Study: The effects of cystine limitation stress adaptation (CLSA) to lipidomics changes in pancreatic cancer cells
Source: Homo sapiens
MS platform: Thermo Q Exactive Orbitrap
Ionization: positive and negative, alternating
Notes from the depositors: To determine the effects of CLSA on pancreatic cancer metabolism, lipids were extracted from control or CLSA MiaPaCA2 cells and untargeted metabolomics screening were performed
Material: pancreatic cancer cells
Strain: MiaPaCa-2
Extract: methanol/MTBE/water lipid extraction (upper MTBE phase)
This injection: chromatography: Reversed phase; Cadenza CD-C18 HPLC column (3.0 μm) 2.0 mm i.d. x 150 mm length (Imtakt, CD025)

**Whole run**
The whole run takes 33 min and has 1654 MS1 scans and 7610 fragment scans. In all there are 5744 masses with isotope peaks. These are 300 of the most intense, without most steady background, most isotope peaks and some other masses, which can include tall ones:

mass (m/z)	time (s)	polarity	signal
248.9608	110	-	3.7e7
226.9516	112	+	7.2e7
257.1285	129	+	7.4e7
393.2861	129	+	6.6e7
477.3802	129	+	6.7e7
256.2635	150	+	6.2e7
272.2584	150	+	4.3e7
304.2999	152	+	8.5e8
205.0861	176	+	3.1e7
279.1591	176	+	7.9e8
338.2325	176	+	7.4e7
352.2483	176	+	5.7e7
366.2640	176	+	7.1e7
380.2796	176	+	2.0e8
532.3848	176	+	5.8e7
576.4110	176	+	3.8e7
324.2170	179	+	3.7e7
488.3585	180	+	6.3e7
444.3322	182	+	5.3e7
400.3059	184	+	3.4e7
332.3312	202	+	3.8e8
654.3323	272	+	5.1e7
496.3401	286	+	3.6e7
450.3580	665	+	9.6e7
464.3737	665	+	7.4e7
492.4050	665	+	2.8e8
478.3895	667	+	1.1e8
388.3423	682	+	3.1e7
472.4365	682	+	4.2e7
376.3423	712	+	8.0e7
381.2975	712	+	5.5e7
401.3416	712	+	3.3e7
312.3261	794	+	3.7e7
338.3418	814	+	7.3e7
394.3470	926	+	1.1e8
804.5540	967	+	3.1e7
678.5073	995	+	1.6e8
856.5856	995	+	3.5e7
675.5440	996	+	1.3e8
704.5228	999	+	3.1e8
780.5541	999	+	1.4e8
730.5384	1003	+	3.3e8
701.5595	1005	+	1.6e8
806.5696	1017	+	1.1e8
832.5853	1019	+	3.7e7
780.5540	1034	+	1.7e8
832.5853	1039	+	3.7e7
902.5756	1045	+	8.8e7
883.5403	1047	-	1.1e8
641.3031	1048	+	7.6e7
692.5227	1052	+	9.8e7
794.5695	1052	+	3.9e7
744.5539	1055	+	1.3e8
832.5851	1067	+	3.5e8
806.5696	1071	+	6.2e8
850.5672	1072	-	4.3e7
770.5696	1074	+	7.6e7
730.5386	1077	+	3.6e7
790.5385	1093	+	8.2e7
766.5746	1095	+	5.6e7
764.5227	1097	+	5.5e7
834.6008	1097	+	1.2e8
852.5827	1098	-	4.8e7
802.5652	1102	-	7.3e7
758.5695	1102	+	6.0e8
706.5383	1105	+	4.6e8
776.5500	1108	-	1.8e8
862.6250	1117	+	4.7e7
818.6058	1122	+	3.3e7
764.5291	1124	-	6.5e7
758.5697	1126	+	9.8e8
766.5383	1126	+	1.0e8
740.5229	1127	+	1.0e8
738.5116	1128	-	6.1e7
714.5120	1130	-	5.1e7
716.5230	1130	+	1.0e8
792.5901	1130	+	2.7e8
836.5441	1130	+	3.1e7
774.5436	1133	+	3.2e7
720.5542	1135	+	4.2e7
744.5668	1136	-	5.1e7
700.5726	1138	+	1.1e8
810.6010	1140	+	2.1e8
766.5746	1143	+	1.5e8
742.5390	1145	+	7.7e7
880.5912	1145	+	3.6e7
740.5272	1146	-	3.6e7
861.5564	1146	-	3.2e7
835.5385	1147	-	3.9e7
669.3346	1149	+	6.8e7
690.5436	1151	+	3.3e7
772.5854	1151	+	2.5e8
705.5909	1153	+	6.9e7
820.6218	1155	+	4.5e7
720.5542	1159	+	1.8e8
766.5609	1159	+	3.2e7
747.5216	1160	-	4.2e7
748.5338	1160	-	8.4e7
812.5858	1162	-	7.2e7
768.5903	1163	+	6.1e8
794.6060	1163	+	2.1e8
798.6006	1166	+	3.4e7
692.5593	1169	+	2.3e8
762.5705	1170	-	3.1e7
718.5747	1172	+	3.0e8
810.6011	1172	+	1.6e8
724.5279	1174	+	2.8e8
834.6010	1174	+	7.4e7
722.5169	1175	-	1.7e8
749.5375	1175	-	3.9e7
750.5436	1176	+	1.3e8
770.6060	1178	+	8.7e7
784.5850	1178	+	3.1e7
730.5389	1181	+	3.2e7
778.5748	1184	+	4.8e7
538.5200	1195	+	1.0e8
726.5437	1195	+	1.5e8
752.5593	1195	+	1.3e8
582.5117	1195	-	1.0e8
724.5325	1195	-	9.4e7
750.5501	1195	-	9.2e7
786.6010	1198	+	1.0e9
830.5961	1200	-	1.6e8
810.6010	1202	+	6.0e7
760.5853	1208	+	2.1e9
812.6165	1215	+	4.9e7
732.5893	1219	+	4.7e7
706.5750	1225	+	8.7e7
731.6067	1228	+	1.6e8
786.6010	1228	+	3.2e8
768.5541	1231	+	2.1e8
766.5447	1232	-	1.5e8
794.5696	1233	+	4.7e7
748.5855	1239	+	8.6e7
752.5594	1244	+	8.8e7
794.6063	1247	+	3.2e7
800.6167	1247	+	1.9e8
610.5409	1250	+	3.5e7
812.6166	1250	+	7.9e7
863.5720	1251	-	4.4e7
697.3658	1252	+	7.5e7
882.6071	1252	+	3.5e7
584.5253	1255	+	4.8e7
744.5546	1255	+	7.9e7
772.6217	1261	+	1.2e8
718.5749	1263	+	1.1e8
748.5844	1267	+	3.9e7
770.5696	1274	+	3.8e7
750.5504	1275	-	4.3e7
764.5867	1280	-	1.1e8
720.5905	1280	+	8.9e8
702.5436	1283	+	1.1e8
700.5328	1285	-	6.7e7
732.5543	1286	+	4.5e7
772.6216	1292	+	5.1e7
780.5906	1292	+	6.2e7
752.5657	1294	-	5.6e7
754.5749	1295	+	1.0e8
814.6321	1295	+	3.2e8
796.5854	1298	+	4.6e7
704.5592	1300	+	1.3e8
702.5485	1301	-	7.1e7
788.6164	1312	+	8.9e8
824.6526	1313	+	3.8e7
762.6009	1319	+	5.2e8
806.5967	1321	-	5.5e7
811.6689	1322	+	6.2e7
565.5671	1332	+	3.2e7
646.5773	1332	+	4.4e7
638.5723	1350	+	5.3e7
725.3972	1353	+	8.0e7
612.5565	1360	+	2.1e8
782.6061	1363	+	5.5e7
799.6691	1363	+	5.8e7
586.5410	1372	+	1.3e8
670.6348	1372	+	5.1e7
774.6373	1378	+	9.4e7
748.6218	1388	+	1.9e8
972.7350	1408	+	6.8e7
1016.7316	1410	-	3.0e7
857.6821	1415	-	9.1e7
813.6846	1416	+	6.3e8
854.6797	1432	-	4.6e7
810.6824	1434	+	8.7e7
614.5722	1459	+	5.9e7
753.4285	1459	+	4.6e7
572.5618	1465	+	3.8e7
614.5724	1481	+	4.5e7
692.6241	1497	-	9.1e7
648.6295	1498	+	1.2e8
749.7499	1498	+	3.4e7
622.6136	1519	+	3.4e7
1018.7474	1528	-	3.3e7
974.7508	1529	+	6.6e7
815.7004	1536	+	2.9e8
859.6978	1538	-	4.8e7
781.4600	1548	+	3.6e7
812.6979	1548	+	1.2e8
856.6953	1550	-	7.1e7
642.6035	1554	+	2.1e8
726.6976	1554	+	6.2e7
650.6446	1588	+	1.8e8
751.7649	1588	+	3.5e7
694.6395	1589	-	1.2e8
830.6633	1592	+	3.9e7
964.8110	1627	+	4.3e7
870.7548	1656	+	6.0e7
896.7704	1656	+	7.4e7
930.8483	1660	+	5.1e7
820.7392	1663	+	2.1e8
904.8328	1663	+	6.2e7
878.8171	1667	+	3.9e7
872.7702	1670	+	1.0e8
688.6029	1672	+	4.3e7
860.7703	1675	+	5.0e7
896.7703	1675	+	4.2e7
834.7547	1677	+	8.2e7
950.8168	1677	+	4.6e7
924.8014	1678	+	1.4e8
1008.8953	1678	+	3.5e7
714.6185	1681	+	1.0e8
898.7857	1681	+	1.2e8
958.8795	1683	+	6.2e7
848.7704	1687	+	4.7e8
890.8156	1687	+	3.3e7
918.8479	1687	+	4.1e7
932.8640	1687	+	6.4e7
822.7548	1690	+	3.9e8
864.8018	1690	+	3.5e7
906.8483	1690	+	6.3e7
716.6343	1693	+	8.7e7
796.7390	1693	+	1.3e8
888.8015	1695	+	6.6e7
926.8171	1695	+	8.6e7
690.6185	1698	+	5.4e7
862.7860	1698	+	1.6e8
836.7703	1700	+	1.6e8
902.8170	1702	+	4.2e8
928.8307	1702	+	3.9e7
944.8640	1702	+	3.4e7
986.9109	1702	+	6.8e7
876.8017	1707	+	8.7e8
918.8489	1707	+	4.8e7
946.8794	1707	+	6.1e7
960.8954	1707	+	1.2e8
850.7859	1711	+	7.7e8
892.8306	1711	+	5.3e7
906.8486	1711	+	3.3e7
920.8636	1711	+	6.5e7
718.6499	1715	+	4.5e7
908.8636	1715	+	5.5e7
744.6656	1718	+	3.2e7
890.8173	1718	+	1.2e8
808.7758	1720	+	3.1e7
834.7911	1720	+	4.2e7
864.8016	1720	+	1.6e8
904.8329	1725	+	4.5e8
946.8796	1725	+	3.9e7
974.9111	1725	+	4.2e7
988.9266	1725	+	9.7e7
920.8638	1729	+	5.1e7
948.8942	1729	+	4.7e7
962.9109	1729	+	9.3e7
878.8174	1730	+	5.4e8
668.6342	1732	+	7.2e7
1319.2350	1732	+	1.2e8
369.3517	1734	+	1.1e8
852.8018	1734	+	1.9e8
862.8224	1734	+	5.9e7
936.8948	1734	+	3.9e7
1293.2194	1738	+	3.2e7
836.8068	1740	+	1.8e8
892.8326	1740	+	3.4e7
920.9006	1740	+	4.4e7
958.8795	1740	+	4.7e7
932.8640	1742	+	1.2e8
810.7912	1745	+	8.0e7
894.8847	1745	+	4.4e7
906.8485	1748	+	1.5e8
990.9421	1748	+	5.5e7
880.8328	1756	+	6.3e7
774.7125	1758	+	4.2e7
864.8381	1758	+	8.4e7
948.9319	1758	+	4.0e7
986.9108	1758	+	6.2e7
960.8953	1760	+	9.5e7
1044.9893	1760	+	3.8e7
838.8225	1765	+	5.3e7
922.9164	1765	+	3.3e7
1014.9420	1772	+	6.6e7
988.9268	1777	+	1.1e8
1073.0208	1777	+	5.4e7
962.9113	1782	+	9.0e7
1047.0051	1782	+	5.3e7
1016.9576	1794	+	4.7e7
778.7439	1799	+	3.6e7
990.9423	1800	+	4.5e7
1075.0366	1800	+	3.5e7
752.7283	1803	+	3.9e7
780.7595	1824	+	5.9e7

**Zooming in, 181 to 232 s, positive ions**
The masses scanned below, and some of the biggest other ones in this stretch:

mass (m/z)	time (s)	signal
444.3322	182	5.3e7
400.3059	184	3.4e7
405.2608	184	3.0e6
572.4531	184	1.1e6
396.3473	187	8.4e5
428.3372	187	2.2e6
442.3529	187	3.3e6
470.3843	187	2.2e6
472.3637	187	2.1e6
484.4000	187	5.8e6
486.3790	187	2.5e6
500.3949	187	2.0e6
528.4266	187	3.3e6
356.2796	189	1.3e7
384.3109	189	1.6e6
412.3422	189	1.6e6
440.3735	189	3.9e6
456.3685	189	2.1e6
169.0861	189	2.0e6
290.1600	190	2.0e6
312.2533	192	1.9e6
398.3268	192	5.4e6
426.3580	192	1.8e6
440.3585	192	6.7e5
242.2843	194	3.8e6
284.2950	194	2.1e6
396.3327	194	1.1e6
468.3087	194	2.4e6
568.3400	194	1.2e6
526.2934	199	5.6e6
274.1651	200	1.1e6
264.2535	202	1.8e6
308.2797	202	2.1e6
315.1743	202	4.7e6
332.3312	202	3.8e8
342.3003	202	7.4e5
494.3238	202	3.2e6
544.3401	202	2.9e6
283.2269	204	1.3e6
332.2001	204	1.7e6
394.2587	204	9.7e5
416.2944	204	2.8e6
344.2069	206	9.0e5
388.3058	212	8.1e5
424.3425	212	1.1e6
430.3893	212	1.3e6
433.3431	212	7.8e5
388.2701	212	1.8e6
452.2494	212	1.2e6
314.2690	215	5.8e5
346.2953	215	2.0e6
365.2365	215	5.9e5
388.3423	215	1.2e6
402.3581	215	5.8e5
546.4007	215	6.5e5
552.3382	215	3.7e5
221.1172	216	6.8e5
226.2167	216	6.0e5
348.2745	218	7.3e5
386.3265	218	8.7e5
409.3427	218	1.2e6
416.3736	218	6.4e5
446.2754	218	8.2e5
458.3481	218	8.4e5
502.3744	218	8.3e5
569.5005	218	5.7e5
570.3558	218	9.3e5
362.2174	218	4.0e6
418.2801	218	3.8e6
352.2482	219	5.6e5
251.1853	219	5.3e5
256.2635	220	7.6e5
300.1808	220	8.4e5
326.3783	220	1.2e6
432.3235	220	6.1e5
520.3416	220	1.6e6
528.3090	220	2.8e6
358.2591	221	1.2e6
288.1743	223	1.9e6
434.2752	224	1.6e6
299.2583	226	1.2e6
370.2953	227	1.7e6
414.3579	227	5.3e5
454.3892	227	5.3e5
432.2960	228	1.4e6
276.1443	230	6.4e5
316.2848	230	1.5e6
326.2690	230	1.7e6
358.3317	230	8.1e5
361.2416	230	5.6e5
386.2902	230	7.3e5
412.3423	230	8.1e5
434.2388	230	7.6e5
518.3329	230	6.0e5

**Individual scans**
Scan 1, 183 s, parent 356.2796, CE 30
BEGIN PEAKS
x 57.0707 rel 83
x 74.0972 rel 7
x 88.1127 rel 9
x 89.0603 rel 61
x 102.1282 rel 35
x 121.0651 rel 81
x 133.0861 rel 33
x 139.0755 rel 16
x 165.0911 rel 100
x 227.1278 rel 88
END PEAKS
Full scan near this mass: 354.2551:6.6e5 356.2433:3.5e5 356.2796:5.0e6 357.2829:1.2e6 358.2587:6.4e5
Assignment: Ion formula C20H38NO4+; adduct and structure open. Confidence 1.00.

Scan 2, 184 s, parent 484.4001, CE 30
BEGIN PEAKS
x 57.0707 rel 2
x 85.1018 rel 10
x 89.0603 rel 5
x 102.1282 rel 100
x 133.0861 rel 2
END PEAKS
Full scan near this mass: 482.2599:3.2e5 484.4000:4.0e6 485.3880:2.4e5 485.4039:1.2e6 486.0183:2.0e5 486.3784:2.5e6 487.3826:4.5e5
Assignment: Level 4: C28H53NO5 | [M+H]+.

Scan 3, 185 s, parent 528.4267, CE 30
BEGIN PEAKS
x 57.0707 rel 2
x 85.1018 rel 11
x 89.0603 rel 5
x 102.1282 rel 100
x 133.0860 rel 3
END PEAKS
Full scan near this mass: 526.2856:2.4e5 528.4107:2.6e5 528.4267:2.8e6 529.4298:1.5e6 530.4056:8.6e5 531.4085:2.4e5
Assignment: Precursor ion composition C30H58NO6+; no structure assigned.

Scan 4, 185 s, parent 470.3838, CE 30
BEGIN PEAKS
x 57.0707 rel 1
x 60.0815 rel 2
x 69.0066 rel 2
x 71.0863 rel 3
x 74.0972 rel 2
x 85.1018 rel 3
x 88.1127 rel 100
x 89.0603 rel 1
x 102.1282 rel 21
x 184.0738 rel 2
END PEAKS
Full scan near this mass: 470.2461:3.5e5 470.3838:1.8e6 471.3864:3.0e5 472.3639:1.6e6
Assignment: Peaks explained: 102.1282 C6H16N+, 88.1127 C5H14N+. Best formula C27H51NO5 as [M+H]+; not identified further.

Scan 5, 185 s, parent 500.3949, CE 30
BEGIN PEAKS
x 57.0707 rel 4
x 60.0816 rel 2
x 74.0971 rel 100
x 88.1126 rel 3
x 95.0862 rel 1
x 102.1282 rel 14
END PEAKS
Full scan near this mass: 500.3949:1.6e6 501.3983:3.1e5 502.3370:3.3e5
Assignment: Ranked ion formulas (unconfirmed): C28H54NO6+, score 0.88. If C28H54NO6+: assigned ions: 102.1282 C6H16N+, 74.0971 C4H12N+.

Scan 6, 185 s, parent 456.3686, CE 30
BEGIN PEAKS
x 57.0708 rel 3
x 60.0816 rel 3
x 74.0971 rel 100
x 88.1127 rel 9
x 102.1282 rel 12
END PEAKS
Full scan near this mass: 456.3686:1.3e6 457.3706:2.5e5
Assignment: Assigned ions: 102.1282 C6H16N+, 88.1127 C5H14N+, 74.0971 C4H12N+. Tentative composition C26H50NO5+. Confidence 0.53.

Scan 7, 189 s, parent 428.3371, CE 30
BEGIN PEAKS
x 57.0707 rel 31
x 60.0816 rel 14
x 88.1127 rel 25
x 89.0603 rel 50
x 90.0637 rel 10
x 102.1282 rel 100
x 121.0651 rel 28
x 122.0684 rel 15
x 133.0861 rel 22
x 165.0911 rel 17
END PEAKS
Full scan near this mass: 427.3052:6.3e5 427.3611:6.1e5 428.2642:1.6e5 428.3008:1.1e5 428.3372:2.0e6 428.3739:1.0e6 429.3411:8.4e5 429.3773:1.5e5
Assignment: Ion formula C24H46NO5+; adduct and structure open. Confidence 1.00.

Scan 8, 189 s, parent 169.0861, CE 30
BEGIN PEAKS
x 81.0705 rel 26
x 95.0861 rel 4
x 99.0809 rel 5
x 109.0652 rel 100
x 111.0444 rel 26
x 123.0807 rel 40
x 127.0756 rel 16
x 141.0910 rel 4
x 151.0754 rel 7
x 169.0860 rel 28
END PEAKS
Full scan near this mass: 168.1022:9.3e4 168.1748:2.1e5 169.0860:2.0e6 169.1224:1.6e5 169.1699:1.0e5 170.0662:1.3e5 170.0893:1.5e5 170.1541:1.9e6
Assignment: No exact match. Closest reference: 3-hydroxy-4,6-nonadienoic acid, CCC=CC=CC(O)CC(=O)O ([M+H-H2O]+ 153.0910), shifted by +15.9949 (+O). That gives C9H13O3+. The link is tentative.

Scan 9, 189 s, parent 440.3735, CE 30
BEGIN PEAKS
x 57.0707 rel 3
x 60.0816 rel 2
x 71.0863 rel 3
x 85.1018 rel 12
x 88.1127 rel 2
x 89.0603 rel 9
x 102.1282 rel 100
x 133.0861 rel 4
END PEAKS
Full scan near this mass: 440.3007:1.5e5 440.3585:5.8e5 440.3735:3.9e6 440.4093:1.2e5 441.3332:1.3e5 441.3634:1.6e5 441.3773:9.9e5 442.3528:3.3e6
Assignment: Fragment formulas: 102.1282 C6H16N+, 85.1018 C6H13+. Tentative composition C26H50NO4+. Confidence 0.51.

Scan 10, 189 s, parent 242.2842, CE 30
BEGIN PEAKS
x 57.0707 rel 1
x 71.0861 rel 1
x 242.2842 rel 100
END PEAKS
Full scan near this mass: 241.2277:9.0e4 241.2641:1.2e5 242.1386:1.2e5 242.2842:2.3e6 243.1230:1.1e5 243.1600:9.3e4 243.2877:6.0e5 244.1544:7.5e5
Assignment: Ion formula C16H36N+; adduct and structure open. Confidence 1.00.

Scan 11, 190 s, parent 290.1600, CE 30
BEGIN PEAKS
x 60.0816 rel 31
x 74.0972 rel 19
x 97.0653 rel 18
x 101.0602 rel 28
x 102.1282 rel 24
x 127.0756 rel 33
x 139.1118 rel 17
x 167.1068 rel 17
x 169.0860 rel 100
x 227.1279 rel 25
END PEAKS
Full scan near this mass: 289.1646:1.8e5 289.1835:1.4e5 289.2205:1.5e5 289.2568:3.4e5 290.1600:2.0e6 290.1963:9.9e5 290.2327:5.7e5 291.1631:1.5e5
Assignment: Ion formula C13H24NO6+; adduct and structure open. Confidence 0.95.

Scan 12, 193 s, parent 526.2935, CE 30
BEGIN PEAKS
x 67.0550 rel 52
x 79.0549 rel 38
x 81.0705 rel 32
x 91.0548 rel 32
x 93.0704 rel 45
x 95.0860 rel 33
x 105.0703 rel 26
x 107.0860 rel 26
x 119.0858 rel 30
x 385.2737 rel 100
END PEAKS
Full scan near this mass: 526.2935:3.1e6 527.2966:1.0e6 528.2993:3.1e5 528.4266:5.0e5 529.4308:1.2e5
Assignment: Lipid: LPE 22:6 (C27H44NO7P, [M+H]+).

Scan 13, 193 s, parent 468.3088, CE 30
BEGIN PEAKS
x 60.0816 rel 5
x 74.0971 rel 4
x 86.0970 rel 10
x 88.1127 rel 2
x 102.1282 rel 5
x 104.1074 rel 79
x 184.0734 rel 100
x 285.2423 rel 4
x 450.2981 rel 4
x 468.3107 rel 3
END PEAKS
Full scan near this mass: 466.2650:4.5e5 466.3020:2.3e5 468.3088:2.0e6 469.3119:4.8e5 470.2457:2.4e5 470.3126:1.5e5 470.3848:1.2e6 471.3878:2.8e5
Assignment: [M+H]+ of LPC 14:0, C22H46NO7P (rule-based lipid annotation).

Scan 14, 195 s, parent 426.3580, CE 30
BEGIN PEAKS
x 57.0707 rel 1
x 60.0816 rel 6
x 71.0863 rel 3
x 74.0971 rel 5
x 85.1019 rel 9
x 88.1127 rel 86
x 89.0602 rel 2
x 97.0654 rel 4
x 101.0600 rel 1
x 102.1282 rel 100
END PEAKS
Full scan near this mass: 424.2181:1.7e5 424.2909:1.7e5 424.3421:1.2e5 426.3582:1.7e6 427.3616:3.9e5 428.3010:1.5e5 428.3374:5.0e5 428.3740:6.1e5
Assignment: Formula only (level 4): ion C25H48NO4+; adduct uncertain.

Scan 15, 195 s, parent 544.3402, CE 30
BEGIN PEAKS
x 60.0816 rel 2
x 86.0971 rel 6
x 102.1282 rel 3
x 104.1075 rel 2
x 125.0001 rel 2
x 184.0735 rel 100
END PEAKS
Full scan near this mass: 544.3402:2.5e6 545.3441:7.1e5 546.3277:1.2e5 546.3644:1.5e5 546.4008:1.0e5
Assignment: lysophosphatidylcholine; LPC 20:4; C28H50NO7P; [M+H]+.

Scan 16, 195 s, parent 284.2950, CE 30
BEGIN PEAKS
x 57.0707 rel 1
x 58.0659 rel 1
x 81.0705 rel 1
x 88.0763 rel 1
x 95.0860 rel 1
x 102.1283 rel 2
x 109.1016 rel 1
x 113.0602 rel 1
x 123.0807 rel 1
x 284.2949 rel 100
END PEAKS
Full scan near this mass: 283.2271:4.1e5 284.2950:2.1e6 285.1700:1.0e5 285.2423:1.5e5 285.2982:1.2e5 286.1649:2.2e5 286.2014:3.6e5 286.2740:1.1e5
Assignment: Ion formula C18H38NO+; adduct and structure open. Confidence 0.99.

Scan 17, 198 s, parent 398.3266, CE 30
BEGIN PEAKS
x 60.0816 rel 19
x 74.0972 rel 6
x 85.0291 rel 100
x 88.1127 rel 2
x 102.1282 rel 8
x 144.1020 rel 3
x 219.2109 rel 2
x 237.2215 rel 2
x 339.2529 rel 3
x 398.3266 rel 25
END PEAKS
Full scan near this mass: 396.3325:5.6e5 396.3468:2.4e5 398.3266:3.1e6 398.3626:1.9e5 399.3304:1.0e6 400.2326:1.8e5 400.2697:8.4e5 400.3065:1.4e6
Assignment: Assigned ions: 102.1282 C6H16N+, 85.0291 C4H5O2+, 60.0816 C3H10N+. Level 3: CAR 16:1 | C23H43NO4 | [M+H]+.

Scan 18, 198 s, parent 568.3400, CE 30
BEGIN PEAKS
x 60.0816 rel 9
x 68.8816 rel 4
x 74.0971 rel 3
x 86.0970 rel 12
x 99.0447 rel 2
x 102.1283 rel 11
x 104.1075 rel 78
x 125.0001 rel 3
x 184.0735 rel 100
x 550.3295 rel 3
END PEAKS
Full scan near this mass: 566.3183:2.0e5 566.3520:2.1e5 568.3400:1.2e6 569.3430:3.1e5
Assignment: lysophosphatidylcholine; LPC 22:6; C30H50NO7P; [M+H]+. The chain is known only by its carbons and double bonds.

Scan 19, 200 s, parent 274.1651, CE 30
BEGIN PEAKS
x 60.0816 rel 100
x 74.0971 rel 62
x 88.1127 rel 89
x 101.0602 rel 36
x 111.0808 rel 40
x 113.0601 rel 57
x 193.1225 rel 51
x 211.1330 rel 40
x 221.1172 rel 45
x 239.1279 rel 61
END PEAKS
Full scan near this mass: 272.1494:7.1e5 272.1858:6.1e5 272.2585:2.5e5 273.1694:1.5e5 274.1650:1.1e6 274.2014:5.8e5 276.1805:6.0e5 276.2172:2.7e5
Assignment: Neutral losses: H2O + NH3 to 239.1279. Low-mass fragments fit 113.0601 C6H9O2+, 111.0808 C7H11O+, 101.0602 C5H9O2+, 88.1127 C5H14N+, 74.0971 C4H12N+.

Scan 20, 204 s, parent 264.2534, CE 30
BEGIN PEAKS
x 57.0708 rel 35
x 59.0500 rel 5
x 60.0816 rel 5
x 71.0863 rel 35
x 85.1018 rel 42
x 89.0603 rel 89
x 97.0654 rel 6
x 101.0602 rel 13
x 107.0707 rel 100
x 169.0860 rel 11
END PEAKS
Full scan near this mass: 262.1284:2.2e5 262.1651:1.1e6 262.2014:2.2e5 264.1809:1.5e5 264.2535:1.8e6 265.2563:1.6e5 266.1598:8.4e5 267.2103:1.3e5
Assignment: Likely formula C14H30O3 ([M+NH4]+, ion C14H34NO3+). Confidence 0.95.
Chance of each structure for C14H30O3 [M+NH4]+:
2-(2-decoxyethoxy)ethanol, CCCCCCCCCCOCCOCCO (24%)
2-[2-(8-methylnonoxy)ethoxy]ethanol, CC(C)CCCCCCCOCCOCCO (8%)
2-[2-(7-methylnonoxy)ethoxy]ethanol, CCC(C)CCCCCCOCCOCCO (4%)
none of these (64%)

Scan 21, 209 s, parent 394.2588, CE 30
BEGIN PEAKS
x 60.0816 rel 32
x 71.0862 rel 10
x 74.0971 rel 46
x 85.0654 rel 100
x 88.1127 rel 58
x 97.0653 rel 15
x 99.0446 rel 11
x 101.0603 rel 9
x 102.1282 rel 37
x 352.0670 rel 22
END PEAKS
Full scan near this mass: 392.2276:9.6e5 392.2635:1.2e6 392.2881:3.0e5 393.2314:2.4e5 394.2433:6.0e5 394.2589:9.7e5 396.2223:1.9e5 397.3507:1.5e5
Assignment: Ion formula C22H36NO5+; adduct and structure open. Confidence 0.90.

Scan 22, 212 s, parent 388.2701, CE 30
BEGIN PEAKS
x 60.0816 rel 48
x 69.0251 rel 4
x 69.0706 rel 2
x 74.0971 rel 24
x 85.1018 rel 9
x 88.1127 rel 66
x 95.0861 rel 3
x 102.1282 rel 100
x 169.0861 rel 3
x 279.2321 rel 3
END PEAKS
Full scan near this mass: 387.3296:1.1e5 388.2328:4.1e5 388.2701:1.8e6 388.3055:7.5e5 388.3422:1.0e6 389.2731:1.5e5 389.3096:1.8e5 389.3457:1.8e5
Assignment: Tentative composition C20H38NO6+. Confidence 0.81. The spectrum may be mixed.

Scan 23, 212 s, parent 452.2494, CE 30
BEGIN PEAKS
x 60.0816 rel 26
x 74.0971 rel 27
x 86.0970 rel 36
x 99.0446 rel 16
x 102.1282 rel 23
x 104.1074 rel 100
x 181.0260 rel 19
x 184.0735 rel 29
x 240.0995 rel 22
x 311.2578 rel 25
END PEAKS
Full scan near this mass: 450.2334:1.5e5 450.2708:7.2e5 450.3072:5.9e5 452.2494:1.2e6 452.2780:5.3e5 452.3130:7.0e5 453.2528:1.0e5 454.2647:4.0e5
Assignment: Ranked ion formulas (unconfirmed): C20H38NO10+, score 0.81. If C20H38NO10+: fragments: 311.2578 C19H35O3+, 99.0446 C5H7O2+. The spectrum may be mixed.

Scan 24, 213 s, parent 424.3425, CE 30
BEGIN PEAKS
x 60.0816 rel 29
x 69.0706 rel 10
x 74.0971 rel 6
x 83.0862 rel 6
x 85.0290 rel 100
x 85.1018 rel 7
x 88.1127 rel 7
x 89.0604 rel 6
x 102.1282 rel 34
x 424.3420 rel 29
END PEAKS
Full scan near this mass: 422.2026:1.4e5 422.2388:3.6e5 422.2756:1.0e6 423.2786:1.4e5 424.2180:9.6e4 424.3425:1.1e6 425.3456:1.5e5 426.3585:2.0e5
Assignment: Assigned product ions: 102.1282 C6H16N+, 88.1127 C5H14N+, 85.1018 C6H13+, 85.0290 C4H5O2+, 69.0706 C5H9+, 60.0816 C3H10N+. Ion formula C25H46NO4+; adduct and structure open. Confidence 1.00.

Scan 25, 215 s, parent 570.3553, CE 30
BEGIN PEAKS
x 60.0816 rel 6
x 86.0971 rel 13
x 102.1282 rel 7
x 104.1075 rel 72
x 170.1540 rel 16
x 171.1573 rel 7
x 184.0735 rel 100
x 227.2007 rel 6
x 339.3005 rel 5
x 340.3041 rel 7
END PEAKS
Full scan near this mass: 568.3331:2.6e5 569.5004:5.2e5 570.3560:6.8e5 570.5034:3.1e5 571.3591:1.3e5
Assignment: Assigned ions: 184.0735 C5H15NO4P+, 104.1075 C5H14NO+. Fragments are those of a lysophosphatidylcholine. Mass fits LPC 22:5, C30H52NO7P, as [M+H]+. The chain is known only by its carbons and double bonds.

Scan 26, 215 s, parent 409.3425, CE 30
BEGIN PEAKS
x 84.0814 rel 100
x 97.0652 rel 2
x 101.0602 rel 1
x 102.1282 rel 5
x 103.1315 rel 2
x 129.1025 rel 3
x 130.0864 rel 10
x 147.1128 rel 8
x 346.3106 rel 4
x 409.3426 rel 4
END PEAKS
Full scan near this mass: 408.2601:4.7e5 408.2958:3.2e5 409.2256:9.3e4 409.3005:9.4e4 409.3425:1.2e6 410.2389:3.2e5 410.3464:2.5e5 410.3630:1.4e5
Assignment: Assigned product ions: 130.0864 C6H12NO2+, 84.0814 C5H10N+. Likely formula C24H44N2O3 ([M+H]+, ion C24H45N2O3+). Confidence 0.99.

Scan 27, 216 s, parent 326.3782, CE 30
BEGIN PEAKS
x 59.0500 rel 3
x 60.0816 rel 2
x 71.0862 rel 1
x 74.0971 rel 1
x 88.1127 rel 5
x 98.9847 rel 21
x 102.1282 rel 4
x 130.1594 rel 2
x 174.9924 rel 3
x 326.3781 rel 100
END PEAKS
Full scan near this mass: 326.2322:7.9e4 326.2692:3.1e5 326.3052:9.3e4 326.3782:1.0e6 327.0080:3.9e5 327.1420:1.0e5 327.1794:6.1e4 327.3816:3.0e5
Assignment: Tentative composition C22H48N+. A better scan would help confirm this.

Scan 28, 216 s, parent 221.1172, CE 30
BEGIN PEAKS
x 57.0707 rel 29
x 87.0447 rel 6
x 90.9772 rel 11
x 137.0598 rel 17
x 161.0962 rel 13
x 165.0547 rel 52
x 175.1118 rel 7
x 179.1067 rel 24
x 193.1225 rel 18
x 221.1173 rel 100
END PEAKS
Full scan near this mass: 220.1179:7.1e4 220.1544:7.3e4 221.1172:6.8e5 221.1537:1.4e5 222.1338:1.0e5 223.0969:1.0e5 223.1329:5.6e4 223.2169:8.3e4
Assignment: Neutral losses: CO to 193.1225, C2H2O to 179.1067, C4H8 to 165.0547, C2H4O2 to 161.0962. Fragment formulas: 193.1225 C12H17O2+, 179.1067 C11H15O2+, 165.0547 C9H9O3+, 57.0707 C4H9+. Likely formula C13H16O3 ([M+H]+, ion C13H17O3+). Confidence 0.80.

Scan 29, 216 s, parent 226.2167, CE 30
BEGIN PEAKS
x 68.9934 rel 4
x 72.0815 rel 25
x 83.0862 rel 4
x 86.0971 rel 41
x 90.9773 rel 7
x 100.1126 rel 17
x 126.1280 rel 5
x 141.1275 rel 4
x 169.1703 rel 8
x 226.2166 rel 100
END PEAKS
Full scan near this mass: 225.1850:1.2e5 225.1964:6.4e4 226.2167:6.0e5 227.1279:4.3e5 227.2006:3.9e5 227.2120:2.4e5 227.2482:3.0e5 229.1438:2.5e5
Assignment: Likely formula C14H27NO ([M+H]+, ion C14H28NO+). Confidence 0.72.

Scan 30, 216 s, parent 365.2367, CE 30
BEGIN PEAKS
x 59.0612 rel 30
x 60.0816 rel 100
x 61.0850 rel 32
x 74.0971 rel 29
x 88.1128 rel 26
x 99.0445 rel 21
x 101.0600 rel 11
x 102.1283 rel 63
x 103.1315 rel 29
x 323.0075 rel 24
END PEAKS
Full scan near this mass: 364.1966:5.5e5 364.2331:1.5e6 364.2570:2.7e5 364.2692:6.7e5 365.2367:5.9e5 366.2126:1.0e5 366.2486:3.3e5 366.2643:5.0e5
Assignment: Low-mass fragments fit 102.1283 C6H16N+, 101.0600 C5H9O2+, 99.0445 C5H7O2+, 88.1128 C5H14N+, 74.0971 C4H12N+.

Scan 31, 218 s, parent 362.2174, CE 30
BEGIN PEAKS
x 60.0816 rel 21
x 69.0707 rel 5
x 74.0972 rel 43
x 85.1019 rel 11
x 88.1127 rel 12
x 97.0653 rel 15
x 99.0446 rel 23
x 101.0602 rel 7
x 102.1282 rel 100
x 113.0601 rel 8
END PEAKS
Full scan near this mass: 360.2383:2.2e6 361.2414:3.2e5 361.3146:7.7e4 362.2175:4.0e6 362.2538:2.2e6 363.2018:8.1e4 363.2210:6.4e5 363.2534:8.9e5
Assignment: Assigned product ions: 99.0446 C5H7O2+, 97.0653 C6H9O+, 85.1019 C6H13+. Tentative composition C17H32NO7+. Confidence 0.88.

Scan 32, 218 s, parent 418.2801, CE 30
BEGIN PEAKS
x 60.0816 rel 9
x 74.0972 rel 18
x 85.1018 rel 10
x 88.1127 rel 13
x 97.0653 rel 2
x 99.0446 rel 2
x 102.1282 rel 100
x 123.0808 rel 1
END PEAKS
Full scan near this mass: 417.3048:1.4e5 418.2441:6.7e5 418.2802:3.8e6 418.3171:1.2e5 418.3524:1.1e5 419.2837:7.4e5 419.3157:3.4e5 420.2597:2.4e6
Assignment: Assigned product ions: 102.1282 C6H16N+, 88.1127 C5H14N+, 85.1018 C6H13+, 74.0972 C4H12N+, 60.0816 C3H10N+. Level 4: C21H40NO7+.

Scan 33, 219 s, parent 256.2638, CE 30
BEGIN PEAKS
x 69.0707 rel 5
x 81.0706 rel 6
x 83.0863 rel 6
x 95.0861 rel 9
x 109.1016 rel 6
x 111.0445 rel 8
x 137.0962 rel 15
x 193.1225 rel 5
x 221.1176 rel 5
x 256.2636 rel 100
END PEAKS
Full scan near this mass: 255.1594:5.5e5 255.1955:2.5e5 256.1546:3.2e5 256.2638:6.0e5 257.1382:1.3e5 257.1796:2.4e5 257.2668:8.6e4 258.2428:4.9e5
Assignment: Fragment formulas: 109.1016 C8H13+, 95.0861 C7H11+, 83.0863 C6H11+, 81.0706 C6H9+. Ion formula C16H34NO+; adduct and structure open.

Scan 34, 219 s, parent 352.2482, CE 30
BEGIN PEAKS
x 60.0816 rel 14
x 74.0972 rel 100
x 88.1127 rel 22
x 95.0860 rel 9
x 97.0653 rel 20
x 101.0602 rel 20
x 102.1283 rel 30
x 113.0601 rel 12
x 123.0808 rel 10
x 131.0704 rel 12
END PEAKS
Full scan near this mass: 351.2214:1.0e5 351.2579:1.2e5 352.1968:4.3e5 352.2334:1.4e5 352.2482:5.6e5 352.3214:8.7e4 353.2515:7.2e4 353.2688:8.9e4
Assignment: Tentative composition C20H34NO4+. Confidence 0.61. The spectrum may be mixed.

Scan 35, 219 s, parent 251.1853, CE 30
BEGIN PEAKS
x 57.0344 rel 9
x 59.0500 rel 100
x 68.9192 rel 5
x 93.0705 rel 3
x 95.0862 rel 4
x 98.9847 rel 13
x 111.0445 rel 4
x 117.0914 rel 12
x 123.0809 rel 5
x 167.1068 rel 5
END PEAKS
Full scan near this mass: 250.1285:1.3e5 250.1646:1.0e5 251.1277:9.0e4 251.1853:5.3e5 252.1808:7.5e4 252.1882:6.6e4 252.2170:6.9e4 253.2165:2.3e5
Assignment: Fragment formulas: 117.0914 C6H13O2+, 59.0500 C3H7O+, 57.0344 C3H5O+. [M+H]+ of C12H26O5; a weak lead is Tetrapropylene glycol, CC(O)COC(C)COC(C)COC(C)CO or something close to it. Confidence 0.51.
Chance of each structure for C12H26O5 [M+H]+:
Tetrapropylene glycol, CC(O)COC(C)COC(C)COC(C)CO (31%)
CC(O)COCC(C)OC(C)COCC(C)O (7%)
1-[2-[2-(2-hydroxypropoxy)propoxy]propoxy]propan-2-ol, CC(O)COCC(C)OCC(C)OCC(C)O (6%)
3-[3-[3-(3-hydroxypropoxy)propoxy]propoxy]propan-1-ol, OCCCOCCCOCCCOCCCO (4%)
none of these (52%)

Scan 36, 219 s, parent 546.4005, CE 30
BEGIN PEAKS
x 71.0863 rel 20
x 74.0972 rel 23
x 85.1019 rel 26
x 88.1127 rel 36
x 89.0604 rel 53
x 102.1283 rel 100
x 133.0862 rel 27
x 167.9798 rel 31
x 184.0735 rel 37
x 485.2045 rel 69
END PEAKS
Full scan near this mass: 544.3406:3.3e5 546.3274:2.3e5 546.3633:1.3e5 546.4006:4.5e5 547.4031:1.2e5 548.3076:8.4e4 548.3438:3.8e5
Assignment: Low-mass fragments fit 133.0862 C6H13O3+, 102.1283 C6H16N+, 89.0604 C4H9O2+, 88.1127 C5H14N+, 85.1019 C6H13+.

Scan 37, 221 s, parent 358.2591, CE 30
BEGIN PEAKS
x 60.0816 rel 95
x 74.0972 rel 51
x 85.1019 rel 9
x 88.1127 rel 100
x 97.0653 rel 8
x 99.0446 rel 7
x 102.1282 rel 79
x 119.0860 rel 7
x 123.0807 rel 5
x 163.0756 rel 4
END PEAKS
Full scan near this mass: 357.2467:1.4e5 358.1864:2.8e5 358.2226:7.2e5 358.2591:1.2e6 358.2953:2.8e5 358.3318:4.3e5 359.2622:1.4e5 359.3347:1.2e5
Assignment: Tentative composition C19H36NO5+. Confidence 0.79. The spectrum may be mixed.

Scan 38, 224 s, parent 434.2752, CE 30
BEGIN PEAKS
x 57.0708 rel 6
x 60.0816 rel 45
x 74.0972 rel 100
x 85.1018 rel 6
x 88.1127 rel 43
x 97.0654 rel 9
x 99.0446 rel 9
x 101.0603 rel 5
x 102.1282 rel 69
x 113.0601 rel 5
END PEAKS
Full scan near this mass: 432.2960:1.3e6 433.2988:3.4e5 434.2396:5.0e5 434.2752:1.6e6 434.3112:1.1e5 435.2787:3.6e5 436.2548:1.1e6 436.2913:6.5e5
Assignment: Low-mass fragments fit 102.1282 C6H16N+, 99.0446 C5H7O2+, 97.0654 C6H9O+, 88.1127 C5H14N+, 74.0972 C4H12N+.

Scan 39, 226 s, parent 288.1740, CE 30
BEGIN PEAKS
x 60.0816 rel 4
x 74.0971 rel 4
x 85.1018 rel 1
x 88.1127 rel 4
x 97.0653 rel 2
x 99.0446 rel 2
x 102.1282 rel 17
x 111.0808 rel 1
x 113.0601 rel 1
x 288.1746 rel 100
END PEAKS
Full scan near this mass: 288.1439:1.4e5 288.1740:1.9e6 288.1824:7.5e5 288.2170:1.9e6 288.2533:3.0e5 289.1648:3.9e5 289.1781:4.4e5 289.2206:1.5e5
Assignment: Low-mass fragments fit 102.1282 C6H16N+, 99.0446 C5H7O2+, 97.0653 C6H9O+, 88.1127 C5H14N+, 74.0971 C4H12N+. Ranked ion formulas (unconfirmed): C13H26N3O2S+, score 0.37; C21H22N+, score 0.21. The spectrum may be mixed.

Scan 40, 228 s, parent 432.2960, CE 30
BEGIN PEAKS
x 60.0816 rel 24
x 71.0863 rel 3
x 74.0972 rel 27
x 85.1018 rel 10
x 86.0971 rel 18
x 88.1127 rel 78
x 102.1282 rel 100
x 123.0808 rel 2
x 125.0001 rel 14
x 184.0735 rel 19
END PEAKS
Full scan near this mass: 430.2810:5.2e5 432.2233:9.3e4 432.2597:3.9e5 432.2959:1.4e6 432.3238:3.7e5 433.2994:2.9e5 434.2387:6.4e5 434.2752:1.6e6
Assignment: Tentative composition C22H42NO7+. Confidence 0.50.

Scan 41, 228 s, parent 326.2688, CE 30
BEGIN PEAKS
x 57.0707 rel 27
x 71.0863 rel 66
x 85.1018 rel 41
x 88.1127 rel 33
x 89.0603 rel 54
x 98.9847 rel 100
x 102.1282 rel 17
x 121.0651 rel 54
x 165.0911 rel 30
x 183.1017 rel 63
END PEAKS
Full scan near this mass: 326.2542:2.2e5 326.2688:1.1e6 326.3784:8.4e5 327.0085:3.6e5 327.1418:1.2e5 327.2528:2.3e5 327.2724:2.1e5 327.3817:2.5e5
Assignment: Peaks explained: 183.1017 C10H15O3+, 121.0651 C8H9O+, 71.0863 C5H11+. Ion formula C19H36NO3+; adduct and structure open. Confidence 1.00. The spectrum may be mixed.

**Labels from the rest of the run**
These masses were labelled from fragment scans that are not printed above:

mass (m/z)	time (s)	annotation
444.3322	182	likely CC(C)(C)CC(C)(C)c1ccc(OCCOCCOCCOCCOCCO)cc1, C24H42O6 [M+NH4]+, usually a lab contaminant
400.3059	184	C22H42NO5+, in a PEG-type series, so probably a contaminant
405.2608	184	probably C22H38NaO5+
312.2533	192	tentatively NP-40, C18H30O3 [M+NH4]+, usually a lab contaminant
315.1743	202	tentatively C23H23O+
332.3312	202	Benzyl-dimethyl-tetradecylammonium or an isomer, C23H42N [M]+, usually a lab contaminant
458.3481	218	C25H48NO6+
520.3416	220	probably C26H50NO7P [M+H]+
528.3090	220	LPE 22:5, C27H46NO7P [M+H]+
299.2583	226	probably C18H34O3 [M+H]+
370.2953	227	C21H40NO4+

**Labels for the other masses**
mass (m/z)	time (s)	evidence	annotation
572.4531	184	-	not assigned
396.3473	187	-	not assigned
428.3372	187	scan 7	C24H46NO5+
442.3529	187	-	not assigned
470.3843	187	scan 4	probably C27H51NO5 [M+H]+
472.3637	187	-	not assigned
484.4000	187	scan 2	probably C28H53NO5 [M+H]+
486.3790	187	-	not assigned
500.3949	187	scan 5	not assigned
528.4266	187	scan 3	C30H58NO6+
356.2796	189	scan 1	C20H38NO4+, in a PEG-type series, so probably a contaminant
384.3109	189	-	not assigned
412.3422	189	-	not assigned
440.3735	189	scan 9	tentatively C26H50NO4+
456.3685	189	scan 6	tentatively C26H50NO5+
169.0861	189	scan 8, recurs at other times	C9H13O3+ (perhaps background, or a peak's tail)
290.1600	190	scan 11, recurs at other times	C13H24NO6+ (perhaps background, or a peak's tail)
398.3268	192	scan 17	CAR 16:1, C23H43NO4 [M+H]+
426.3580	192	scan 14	C25H48NO4+
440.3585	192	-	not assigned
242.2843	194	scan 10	C16H36N+
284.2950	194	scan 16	C18H38NO+
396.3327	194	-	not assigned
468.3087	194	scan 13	LPC 14:0, C22H46NO7P [M+H]+
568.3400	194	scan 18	LPC 22:6, C30H50NO7P [M+H]+
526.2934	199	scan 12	LPE 22:6, C27H44NO7P [M+H]+
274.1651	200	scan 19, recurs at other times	not assigned (perhaps background, or a peak's tail)
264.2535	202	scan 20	probably C14H30O3 [M+NH4]+
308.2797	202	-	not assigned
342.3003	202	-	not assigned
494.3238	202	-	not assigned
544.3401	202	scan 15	LPC 20:4, C28H50NO7P [M+H]+
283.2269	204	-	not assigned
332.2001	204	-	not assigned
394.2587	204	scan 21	C22H36NO5+
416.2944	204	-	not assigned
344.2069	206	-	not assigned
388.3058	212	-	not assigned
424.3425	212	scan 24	C25H46NO4+
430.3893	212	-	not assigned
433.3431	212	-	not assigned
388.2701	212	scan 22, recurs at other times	tentatively C20H38NO6+ (the spectrum may be mixed) (perhaps background, or a peak's tail)
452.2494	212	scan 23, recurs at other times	not assigned (perhaps background, or a peak's tail)
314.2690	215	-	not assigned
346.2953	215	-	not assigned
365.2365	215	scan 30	not assigned
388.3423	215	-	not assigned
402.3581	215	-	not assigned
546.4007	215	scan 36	not assigned
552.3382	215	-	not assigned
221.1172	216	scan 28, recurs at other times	probably C13H16O3 [M+H]+ (perhaps background, or a peak's tail)
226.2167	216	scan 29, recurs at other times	probably C14H27NO [M+H]+ (perhaps background, or a peak's tail)
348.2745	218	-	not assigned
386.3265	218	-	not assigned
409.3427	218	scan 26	probably C24H44N2O3 [M+H]+
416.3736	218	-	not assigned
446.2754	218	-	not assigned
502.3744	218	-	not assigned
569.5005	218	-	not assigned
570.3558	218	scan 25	LPC 22:5, C30H52NO7P [M+H]+
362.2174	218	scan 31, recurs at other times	tentatively C17H32NO7+ (perhaps background, or a peak's tail)
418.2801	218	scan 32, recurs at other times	C21H40NO7+ (perhaps background, or a peak's tail)
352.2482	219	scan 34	tentatively C20H34NO4+ (the spectrum may be mixed)
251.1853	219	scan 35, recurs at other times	tentatively Tetrapropylene glycol or an isomer, C12H26O5 [M+H]+, usually a lab contaminant (perhaps background, or a peak's tail)
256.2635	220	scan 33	probably C16H34NO+
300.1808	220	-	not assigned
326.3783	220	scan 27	tentatively C22H48N+
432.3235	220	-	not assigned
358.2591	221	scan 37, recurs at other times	tentatively C19H36NO5+ (the spectrum may be mixed) (perhaps background, or a peak's tail)
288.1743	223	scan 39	not assigned
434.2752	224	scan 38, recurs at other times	not assigned (perhaps background, or a peak's tail)
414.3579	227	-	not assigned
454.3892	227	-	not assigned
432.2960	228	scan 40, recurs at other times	tentatively C22H42NO7+ (perhaps background, or a peak's tail)
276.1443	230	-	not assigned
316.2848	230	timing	probably [M+NH4]+ of the molecule that gives 299.2583 (C18H34O3)
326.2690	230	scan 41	C19H36NO3+ (the spectrum may be mixed)
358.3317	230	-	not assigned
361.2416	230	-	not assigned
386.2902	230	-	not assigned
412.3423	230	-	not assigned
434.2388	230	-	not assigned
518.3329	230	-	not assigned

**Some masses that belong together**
- At 226 s, 2 masses probably come from one molecule, C18H34O3: 299.2583 [M+H]+ and 316.2848 [M+NH4]+.